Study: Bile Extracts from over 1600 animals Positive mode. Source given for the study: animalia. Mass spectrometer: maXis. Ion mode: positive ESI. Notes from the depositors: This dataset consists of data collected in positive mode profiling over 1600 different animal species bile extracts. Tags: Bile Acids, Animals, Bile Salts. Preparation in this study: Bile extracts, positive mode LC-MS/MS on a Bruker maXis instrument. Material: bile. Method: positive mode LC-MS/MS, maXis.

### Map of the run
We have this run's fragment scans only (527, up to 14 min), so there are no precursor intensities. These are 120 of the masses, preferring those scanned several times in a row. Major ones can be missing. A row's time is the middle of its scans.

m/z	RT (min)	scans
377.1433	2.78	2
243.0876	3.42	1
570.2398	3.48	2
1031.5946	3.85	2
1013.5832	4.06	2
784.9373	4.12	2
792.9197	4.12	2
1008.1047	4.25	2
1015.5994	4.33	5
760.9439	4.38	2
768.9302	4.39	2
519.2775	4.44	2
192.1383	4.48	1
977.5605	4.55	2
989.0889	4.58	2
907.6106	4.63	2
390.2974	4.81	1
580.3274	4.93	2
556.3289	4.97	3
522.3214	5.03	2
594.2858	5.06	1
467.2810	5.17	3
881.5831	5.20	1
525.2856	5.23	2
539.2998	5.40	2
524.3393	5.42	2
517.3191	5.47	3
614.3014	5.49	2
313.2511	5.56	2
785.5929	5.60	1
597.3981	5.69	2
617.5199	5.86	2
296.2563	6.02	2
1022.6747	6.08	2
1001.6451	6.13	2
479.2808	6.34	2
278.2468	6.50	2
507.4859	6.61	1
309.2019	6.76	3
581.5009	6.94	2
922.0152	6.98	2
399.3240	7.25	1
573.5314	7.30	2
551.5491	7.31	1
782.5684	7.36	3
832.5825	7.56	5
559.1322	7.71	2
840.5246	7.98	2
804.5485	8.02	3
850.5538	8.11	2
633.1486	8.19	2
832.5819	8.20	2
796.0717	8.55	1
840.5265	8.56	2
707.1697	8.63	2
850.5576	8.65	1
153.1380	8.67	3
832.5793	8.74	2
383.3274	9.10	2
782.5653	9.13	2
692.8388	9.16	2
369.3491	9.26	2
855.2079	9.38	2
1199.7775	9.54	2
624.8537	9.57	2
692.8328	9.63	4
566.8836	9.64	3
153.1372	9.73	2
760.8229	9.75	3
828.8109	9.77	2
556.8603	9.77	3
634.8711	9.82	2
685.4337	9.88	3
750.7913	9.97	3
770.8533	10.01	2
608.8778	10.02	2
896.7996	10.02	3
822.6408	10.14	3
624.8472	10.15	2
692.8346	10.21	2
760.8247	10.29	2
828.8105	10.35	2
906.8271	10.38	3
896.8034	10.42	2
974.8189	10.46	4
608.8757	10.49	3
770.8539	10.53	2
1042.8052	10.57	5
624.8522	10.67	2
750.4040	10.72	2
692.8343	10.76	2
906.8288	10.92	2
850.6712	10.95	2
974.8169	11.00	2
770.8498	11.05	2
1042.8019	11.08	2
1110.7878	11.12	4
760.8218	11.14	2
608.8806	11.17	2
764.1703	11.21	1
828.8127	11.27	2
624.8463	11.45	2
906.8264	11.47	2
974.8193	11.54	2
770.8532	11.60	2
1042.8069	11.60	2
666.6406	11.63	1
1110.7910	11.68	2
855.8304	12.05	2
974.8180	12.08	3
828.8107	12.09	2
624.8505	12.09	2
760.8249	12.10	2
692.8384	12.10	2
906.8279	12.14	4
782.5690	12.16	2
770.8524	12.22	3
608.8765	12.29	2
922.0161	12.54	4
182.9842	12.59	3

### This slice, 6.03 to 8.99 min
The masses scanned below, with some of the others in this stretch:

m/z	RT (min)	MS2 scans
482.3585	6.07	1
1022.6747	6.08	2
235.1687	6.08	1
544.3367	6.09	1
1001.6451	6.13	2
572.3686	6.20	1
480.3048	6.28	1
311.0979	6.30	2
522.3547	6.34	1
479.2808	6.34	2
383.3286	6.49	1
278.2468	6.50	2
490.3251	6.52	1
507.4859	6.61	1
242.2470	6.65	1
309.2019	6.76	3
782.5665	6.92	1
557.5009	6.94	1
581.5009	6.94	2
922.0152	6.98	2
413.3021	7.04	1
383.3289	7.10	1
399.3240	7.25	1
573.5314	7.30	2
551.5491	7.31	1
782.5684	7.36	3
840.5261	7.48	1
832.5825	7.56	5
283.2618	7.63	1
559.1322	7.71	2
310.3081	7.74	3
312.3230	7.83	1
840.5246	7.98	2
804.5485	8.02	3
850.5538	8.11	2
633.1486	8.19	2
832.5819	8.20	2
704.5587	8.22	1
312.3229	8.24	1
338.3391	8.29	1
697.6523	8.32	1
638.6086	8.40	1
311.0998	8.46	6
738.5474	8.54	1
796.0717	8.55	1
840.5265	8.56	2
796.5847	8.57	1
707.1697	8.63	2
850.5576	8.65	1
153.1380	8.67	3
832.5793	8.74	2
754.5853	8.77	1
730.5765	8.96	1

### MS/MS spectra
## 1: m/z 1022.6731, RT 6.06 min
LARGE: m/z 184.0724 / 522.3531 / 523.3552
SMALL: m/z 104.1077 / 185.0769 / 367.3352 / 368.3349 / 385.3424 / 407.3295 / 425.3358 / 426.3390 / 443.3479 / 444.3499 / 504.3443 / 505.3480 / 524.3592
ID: Ion formula probably C52H92N7O13+. The call may need more than this one scan. Some main peaks are unassigned, so the spectrum may be mixed.

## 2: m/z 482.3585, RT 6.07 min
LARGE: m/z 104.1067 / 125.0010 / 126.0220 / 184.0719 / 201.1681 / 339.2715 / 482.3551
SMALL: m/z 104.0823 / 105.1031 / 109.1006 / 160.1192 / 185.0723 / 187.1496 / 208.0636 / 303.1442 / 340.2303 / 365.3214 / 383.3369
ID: Likely formula C24H52NO6P ([M+H]+, ion C24H53NO6P+). Likely class: Glycerophospholipids. A better scan would help confirm this.
Peaks: 104.1067 = C5H14NO+ | 109.1006 = C8H13+ | 125.0010 = C2H6O4P+ | 184.0719 = C5H15NO4P+ | 187.1496 = C14H19+ | 482.3551 = C24H53NO6P+ (precursor)

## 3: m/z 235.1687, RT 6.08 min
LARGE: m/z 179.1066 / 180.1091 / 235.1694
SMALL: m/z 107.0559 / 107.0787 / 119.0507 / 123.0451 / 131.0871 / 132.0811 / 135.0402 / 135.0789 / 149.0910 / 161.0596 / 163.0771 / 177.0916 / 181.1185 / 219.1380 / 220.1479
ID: Likely formula C15H22O2 ([M+H]+, ion C15H23O2+). A better scan would help confirm this.
Peaks: 123.0451 = C7H7O2+ | 179.1066 = C11H15O2+ | 219.1380 = C14H19O2+ | 235.1694 = C15H23O2+ (precursor)

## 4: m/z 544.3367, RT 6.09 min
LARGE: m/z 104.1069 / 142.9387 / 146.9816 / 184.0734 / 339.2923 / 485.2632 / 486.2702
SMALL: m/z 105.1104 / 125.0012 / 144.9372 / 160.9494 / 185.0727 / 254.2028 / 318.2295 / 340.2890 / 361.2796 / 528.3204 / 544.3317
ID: The ion is C26H52NNaO7P+. Likely class: Glycerophospholipids.
Peaks: 104.1069 = C5H14NO+ | 146.9816 = C2H5NaO4P+ | 485.2632 = C23H43NaO7P+ | 544.3317 = C26H52NNaO7P+ (precursor)

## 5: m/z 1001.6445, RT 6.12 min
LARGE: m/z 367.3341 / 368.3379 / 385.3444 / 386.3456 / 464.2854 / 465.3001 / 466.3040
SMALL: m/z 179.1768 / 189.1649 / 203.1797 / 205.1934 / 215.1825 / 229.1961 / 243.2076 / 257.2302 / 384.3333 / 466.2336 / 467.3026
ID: Ion formula probably C54H97O12S2+. Likely class: Steroids and steroid derivatives.
Ranked candidates for C27H48O6S [2M+H]+: CC(C)C(CCC(C)C1CCC2C3C(O)CC4CC(O)CCC4(C)C3CCC12C)OS(=O)(=O)O: 0.10 | CC(CCCC(C)C1CCC2C3C(O)CC4CC(O)CCC4(C)C3CCC12C)COS(=O)(=O)O (in silico): 0.07 | other: 0.83
Peaks: 203.1797 = C15H23+ | 205.1934 = C15H25+ | 215.1825 = C13H27S+ | 229.1961 = C17H25+ | 257.2302 = C16H33S+ | 367.3341 = C27H43+ | 385.3444 = C27H45O+

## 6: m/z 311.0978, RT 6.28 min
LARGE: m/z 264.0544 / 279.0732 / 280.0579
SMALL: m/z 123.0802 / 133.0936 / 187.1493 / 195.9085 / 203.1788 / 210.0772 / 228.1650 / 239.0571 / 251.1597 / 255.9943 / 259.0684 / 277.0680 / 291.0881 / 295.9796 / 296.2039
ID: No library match. Ranked ion formulas (unconfirmed): C12H15N4O6+, score 0.14. Neutral losses: CH5N to 280.0579, CH4O to 279.0732.

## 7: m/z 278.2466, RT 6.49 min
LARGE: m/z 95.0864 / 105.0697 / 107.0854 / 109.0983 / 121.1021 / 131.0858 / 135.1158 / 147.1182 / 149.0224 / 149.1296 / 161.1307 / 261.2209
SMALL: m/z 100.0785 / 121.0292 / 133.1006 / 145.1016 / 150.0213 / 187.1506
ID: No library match. No formula scored well. Neutral losses: NH3 to 261.2209. Low-mass fragments fit 121.1021 C9H13+, 107.0854 C8H11+, 105.0697 C8H9+, 95.0864 C7H11+.

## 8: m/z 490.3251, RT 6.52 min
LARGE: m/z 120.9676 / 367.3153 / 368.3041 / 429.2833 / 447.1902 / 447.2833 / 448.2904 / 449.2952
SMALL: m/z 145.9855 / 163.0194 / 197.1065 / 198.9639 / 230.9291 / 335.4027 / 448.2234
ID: Tentatively the lipid LPE O-18:0 (C23H50NO6P, [M+Na]+).
Peaks: 120.9676 = C2H2O4P+ | 367.3153 = C21H44NaO3+ | 447.2833 = C21H45NaO6P+

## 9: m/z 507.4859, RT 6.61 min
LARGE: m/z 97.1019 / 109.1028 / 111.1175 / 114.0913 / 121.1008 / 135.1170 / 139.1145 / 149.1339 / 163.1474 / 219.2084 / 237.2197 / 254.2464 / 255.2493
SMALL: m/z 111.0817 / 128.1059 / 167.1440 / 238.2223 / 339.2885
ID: The ion is C32H63N2O2+.
Peaks: 97.1019 = C7H13+ | 111.0817 = C7H11O+ | 111.1175 = C8H15+ | 114.0913 = C6H12NO+ | 121.1008 = C9H13+ | 128.1059 = C7H14NO+ | 135.1170 = C10H15+ | 163.1474 = C12H19+ | 167.1440 = C11H19O+ | 219.2084 = C11H27N2O2+ | 237.2197 = C16H29O+ | 254.2464 = C16H32NO+

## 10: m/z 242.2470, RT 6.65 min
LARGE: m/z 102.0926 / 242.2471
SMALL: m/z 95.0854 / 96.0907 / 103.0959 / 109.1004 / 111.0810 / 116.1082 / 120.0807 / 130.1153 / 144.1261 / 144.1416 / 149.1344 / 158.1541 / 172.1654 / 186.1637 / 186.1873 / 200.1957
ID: Likely formula C15H31NO ([M+H]+, ion C15H32NO+).
Peaks: 95.0854 = C7H11+ | 102.0926 = C5H12NO+ | 109.1004 = C8H13+ | 111.0810 = C7H11O+ | 116.1082 = C6H14NO+ | 158.1541 = C9H20NO+ | 242.2471 = C15H32NO+ (precursor)

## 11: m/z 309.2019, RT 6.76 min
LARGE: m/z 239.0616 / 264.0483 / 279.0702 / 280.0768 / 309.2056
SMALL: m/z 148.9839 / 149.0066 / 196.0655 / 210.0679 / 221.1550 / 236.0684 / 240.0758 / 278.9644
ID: Ion formula probably C16H30NaO4+. A better scan would help confirm this. Some main peaks are unassigned, so the spectrum may be mixed.

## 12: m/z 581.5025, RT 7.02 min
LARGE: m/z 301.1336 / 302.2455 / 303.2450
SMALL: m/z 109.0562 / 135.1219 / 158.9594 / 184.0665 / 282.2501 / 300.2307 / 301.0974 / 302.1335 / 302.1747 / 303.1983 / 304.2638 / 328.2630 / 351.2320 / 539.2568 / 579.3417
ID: Ion formula probably C36H66N2NaO2+. A better scan would help confirm this.
Peaks: 303.2450 = C19H31N2O+ | 304.2638 = C20H34NO+

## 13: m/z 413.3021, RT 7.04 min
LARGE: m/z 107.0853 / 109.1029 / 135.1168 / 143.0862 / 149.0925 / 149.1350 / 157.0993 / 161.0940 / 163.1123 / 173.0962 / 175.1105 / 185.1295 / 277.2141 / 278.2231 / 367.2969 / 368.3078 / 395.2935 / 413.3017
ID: Likely formula C27H40O3 ([M+H]+, ion C27H41O3+). Likely class: Steroids and steroid derivatives.
Ranked candidates for C27H40O3 [M+H]+: CC(CCCC(C)C1CCC2C3C=CC4=CC(=O)CCC4(C)C3CCC12C)C(=O)O (in silico): 0.15 | COC(=O)CCCCC(C)C1CCC2C3C=CC4=CC(=O)CCC4(C)C3CCC12C: 0.04 | other: 0.81
Peaks: 107.0853 = C8H11+ | 135.1168 = C10H15+ | 143.0862 = C11H11+ | 163.1123 = C11H15O+ | 173.0962 = C12H13O+ | 175.1105 = C12H15O+ | 277.2141 = C18H29O2+ | 367.2969 = C26H39O+ | 395.2935 = C27H39O2+ | 413.3017 = C27H41O3+ (precursor)

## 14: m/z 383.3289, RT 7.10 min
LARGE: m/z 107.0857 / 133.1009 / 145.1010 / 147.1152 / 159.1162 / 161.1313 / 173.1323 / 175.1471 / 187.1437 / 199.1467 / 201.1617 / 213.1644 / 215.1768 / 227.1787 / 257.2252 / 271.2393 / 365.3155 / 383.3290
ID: Likely formula C27H46O3 ([M+H-2H2O]+, ion C27H43O+). Likely class: Steroids and steroid derivatives.
Peaks: 107.0857 = C8H11+ | 133.1009 = C10H13+ | 145.1010 = C11H13+ | 159.1162 = C12H15+ | 161.1313 = C12H17+ | 173.1323 = C13H17+ | 175.1471 = C13H19+ | 199.1467 = C15H19+ | 213.1644 = C16H21+ | 227.1787 = C17H23+ | 257.2252 = C19H29+ | 383.3290 = C27H43O+ (precursor)

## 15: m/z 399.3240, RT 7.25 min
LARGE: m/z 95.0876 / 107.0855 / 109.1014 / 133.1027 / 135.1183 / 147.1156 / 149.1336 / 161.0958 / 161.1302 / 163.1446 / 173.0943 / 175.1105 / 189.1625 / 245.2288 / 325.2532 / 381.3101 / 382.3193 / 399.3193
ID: The ion is C27H43O2+. Likely class: Steroids and steroid derivatives.
Ranked candidates: CC(CCCC(C)(C)O)C1CCC2C3CC=C4CC(=O)C=CC4(C)C3CCC12C as [M+H]+: 0.29 | CC(C)C(O)CCC(C)C1CCC2C3C=CC4=CC(=O)CCC4(C)C3CCC12C as [M+H]+: 0.11 | 9,10-seco-5,7,10(19),22-cholestatetraene-1,3-diol, C=C1C(=CC=C2CCCC3(C)C2CCC3C(C)C=CCC(C)C)CC(O)CC1O as [M+H]+: 0.06 | C=C(C)CCCC(C)C1CCC2C3C(O)CC4=CC(=O)CCC4(C)C3CCC12C as [M+H]+: 0.03 | 7alpha,24-dihydroxycholest-4-en-3-one, CC(C)C(O)CCC(C)C1CCC2C3C(O)CC4=CC(=O)CCC4(C)C3CCC12C as [M+H-H2O]+: 0.03 | other: 0.48
Peaks: 107.0855 = C8H11+ | 109.1014 = C8H13+ | 147.1156 = C11H15+ | 149.1336 = C11H17+ | 161.0958 = C11H13O+ | 175.1105 = C12H15O+ | 189.1625 = C14H21+ | 325.2532 = C23H33O+

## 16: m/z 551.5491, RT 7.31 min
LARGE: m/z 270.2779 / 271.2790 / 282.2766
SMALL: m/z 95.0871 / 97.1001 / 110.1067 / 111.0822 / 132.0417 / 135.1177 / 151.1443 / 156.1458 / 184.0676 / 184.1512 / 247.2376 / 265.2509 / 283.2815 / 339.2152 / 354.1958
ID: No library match. Ranked ion formulas (unconfirmed): C35H71N2O2+, score 0.36.

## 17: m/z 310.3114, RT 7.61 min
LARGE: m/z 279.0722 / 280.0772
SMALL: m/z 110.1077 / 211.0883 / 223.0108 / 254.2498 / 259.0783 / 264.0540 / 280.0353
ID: Ion formula probably C20H40NO+. A better scan would help confirm this. Some main peaks are unassigned, so the spectrum may be mixed.

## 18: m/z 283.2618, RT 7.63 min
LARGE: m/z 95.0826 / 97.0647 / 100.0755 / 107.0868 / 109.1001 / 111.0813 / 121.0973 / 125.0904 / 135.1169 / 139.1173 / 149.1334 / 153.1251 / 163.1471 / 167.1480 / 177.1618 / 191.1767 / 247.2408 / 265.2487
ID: Ion formula probably C18H35O2+. A better scan would help confirm this. Some main peaks are unassigned, so the spectrum may be mixed.

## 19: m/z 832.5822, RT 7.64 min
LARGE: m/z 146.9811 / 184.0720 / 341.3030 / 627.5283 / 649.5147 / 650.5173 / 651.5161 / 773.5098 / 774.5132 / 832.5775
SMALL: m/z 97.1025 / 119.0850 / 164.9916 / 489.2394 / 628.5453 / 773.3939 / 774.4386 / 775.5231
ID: Ion formula probably C46H84NNaO8P+. Likely class: Glycerophospholipids.
Peaks: 97.1025 = C7H13+ | 119.0850 = C9H11+ | 146.9811 = C2H5NaO4P+ | 164.9916 = C2H7NaO5P+ | 341.3030 = C21H41O3+ | 489.2394 = C25H39NaO6P+ | 773.5098 = C43H75NaO8P+ | 775.5231 = C43H77NaO8P+ | 832.5775 = C46H84NNaO8P+ (precursor)

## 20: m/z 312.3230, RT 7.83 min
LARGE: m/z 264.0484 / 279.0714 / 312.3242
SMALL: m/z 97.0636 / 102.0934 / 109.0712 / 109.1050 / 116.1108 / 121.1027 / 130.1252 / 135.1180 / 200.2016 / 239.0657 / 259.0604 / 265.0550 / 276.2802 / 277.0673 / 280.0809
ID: Ion formula probably C20H42NO+. A better scan would help confirm this.

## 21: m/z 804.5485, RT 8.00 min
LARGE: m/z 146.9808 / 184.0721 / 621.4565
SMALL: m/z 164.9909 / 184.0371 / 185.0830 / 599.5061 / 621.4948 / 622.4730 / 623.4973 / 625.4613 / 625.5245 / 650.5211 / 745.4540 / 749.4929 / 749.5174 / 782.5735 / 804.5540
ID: Likely formula C46H78NO8P ([M+H]+, ion C46H79NO8P+). Likely class: Glycerophospholipids.
Peaks: 184.0371 = C4H11NO5P+ | 184.0721 = C5H15NO4P+ | 621.4565 = C40H61O5+ | 749.5174 = C43H74O8P+ | 804.5540 = C46H79NO8P+ (precursor)

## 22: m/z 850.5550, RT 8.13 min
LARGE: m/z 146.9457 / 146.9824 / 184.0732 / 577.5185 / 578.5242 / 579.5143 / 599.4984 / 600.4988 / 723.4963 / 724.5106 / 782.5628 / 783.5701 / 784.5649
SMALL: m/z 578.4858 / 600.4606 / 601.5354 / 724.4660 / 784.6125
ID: Ion formula probably C45H82NNaO10P+. Another ion of the same compound would help confirm this.
Peaks: 146.9457 = CHNaO5P+ | 146.9824 = C2H5NaO4P+

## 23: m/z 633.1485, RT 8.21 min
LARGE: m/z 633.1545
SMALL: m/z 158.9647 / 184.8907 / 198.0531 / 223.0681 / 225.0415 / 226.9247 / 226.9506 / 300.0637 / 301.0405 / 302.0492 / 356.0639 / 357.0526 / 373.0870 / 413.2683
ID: Reads as siloxane background ion. A better scan would help confirm this.

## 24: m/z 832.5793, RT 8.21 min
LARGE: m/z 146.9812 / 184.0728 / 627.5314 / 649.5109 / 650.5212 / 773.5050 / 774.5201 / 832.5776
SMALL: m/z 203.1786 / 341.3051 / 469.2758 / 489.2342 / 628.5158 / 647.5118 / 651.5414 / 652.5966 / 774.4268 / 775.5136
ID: Ion formula probably C46H84NNaO8P+. Likely class: Glycerophospholipids.
Peaks: 146.9812 = C2H5NaO4P+ | 341.3051 = C21H41O3+ | 489.2342 = C25H39NaO6P+ | 773.5050 = C43H75NaO8P+ | 832.5776 = C46H84NNaO8P+ (precursor)

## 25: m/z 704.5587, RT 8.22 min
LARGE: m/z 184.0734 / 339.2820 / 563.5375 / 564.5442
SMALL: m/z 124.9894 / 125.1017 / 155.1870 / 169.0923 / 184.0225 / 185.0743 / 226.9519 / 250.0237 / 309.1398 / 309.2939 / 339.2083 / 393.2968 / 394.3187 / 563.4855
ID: Ion formula probably C39H79NO7P+. Likely class: Glycerophospholipids.
Peaks: 184.0734 = C5H15NO4P+ | 563.5375 = C37H71O3+

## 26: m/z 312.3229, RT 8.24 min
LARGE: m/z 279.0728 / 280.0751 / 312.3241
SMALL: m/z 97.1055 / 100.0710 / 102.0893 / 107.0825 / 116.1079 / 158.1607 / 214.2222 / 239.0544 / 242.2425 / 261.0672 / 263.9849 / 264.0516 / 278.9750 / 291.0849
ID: Ion formula probably C20H42NO+. A better scan would help confirm this. Some main peaks are unassigned, so the spectrum may be mixed.

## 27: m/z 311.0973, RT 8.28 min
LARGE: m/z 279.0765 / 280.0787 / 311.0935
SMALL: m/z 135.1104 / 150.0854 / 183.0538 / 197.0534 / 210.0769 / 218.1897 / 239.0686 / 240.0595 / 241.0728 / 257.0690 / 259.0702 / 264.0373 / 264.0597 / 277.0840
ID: The ion is C15H14F3N2O2+. A better scan would help confirm this.

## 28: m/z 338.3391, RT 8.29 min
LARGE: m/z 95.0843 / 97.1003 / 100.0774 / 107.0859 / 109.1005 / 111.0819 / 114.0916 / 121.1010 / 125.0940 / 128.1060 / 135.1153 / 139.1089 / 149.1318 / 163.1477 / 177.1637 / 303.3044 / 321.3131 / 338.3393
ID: Tentatively the lipid FA 22:1 amide (C22H43NO, [M+H]+).
Peaks: 95.0843 = C7H11+ | 97.1003 = C7H13+ | 107.0859 = C8H11+ | 109.1005 = C8H13+ | 114.0916 = C6H12NO+ | 121.1010 = C9H13+ | 128.1060 = C7H14NO+ | 135.1153 = C10H15+ | 149.1318 = C11H17+ | 163.1477 = C12H19+ | 177.1637 = C13H21+ | 303.3044 = C22H39+ | 321.3131 = C22H41O+ | 338.3393 = C22H44NO+ (precursor)

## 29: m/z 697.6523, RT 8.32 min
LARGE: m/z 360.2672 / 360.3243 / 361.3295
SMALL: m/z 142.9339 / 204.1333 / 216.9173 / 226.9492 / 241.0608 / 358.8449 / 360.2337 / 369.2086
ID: Comes out with scan 28, and the two masses fit one molecule, C22H43NO, as [M+H]+ there and [2M+Na]+ here. So this ion is probably C44H86N2NaO2+.

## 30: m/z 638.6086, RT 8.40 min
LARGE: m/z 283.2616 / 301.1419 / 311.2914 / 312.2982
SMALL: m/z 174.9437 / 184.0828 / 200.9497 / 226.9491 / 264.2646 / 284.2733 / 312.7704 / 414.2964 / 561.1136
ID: Ion formula probably C40H80NO4+.
Peaks: 283.2616 = C18H35O2+ | 311.2914 = C20H39O2+

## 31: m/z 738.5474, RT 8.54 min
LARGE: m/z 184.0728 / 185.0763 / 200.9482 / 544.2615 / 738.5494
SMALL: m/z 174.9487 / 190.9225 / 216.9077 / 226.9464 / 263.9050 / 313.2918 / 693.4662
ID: Tentatively the lipid PC O-34:5 (C42H76NO7P, [M+H]+). A better scan would help confirm this.
Peaks: 184.0728 = C5H15NO4P+ | 738.5494 = C42H77NO7P+ (precursor)

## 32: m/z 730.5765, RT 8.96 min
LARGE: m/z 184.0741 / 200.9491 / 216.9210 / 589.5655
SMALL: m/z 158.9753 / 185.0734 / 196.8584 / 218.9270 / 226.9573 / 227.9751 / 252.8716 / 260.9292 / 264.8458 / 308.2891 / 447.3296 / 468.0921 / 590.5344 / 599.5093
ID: Ion formula probably C41H81NO7P+.
Peaks: 589.5655 = C36H78O3P+

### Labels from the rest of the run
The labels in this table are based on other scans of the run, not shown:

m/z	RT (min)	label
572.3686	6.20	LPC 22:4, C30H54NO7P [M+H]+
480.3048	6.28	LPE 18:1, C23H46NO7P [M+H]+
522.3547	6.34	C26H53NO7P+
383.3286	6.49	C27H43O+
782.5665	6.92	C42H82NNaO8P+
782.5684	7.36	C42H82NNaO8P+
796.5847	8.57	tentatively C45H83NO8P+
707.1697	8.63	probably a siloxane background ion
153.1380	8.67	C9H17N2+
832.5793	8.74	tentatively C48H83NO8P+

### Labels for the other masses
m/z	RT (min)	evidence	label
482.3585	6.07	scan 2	probably C24H52NO6P [M+H]+
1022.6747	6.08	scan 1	tentatively C52H92N7O13+ (the spectrum may be mixed)
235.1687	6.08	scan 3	probably C15H22O2 [M+H]+
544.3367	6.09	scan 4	C26H52NNaO7P+
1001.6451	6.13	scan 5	tentatively C54H97O12S2+
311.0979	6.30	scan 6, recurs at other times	unknown (perhaps background, or a peak's tail)
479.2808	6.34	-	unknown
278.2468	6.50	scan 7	unknown
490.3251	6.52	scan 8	tentatively LPE O-18:0, C23H50NO6P [M+Na]+
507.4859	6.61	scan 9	C32H63N2O2+
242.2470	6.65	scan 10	probably C15H31NO [M+H]+
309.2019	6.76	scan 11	tentatively C16H30NaO4+ (the spectrum may be mixed)
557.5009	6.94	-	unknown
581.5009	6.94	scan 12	tentatively C36H66N2NaO2+
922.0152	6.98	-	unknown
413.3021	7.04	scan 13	probably C27H40O3 [M+H]+
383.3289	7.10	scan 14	probably C27H46O3 [M+H-2H2O]+
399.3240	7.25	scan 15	C27H43O2+
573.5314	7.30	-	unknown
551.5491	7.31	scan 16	unknown
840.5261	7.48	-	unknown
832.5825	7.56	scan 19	tentatively C46H84NNaO8P+
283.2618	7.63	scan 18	tentatively C18H35O2+ (the spectrum may be mixed)
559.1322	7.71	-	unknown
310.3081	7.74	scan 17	tentatively C20H40NO+ (the spectrum may be mixed)
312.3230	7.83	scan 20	tentatively C20H42NO+
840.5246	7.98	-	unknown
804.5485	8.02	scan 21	probably C46H78NO8P [M+H]+
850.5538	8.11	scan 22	tentatively C45H82NNaO10P+
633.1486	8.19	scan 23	probably a siloxane background ion
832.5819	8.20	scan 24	tentatively C46H84NNaO8P+
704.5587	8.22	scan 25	tentatively C39H79NO7P+
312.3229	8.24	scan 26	tentatively C20H42NO+ (the spectrum may be mixed)
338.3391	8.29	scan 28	tentatively FA 22:1 amide, C22H43NO [M+H]+, usually a lab contaminant
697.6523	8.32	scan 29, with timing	probably [2M+Na]+ of the molecule that gives 338.3391 (tentatively FA 22:1 amide), usually a lab contaminant
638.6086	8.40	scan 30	tentatively C40H80NO4+
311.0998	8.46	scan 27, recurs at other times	probably C15H14F3N2O2+ (perhaps background, or a peak's tail)
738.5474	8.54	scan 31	tentatively PC O-34:5, C42H76NO7P [M+H]+
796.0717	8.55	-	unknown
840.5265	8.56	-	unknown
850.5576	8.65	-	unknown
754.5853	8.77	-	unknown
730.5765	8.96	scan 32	tentatively C41H81NO7P+

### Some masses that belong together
- At 8.29 min, 2 masses probably come from one molecule, tentatively FA 22:1 amide (C22H43NO), usually a lab contaminant: 338.3391 [M+H]+ and 697.6523 [2M+Na]+.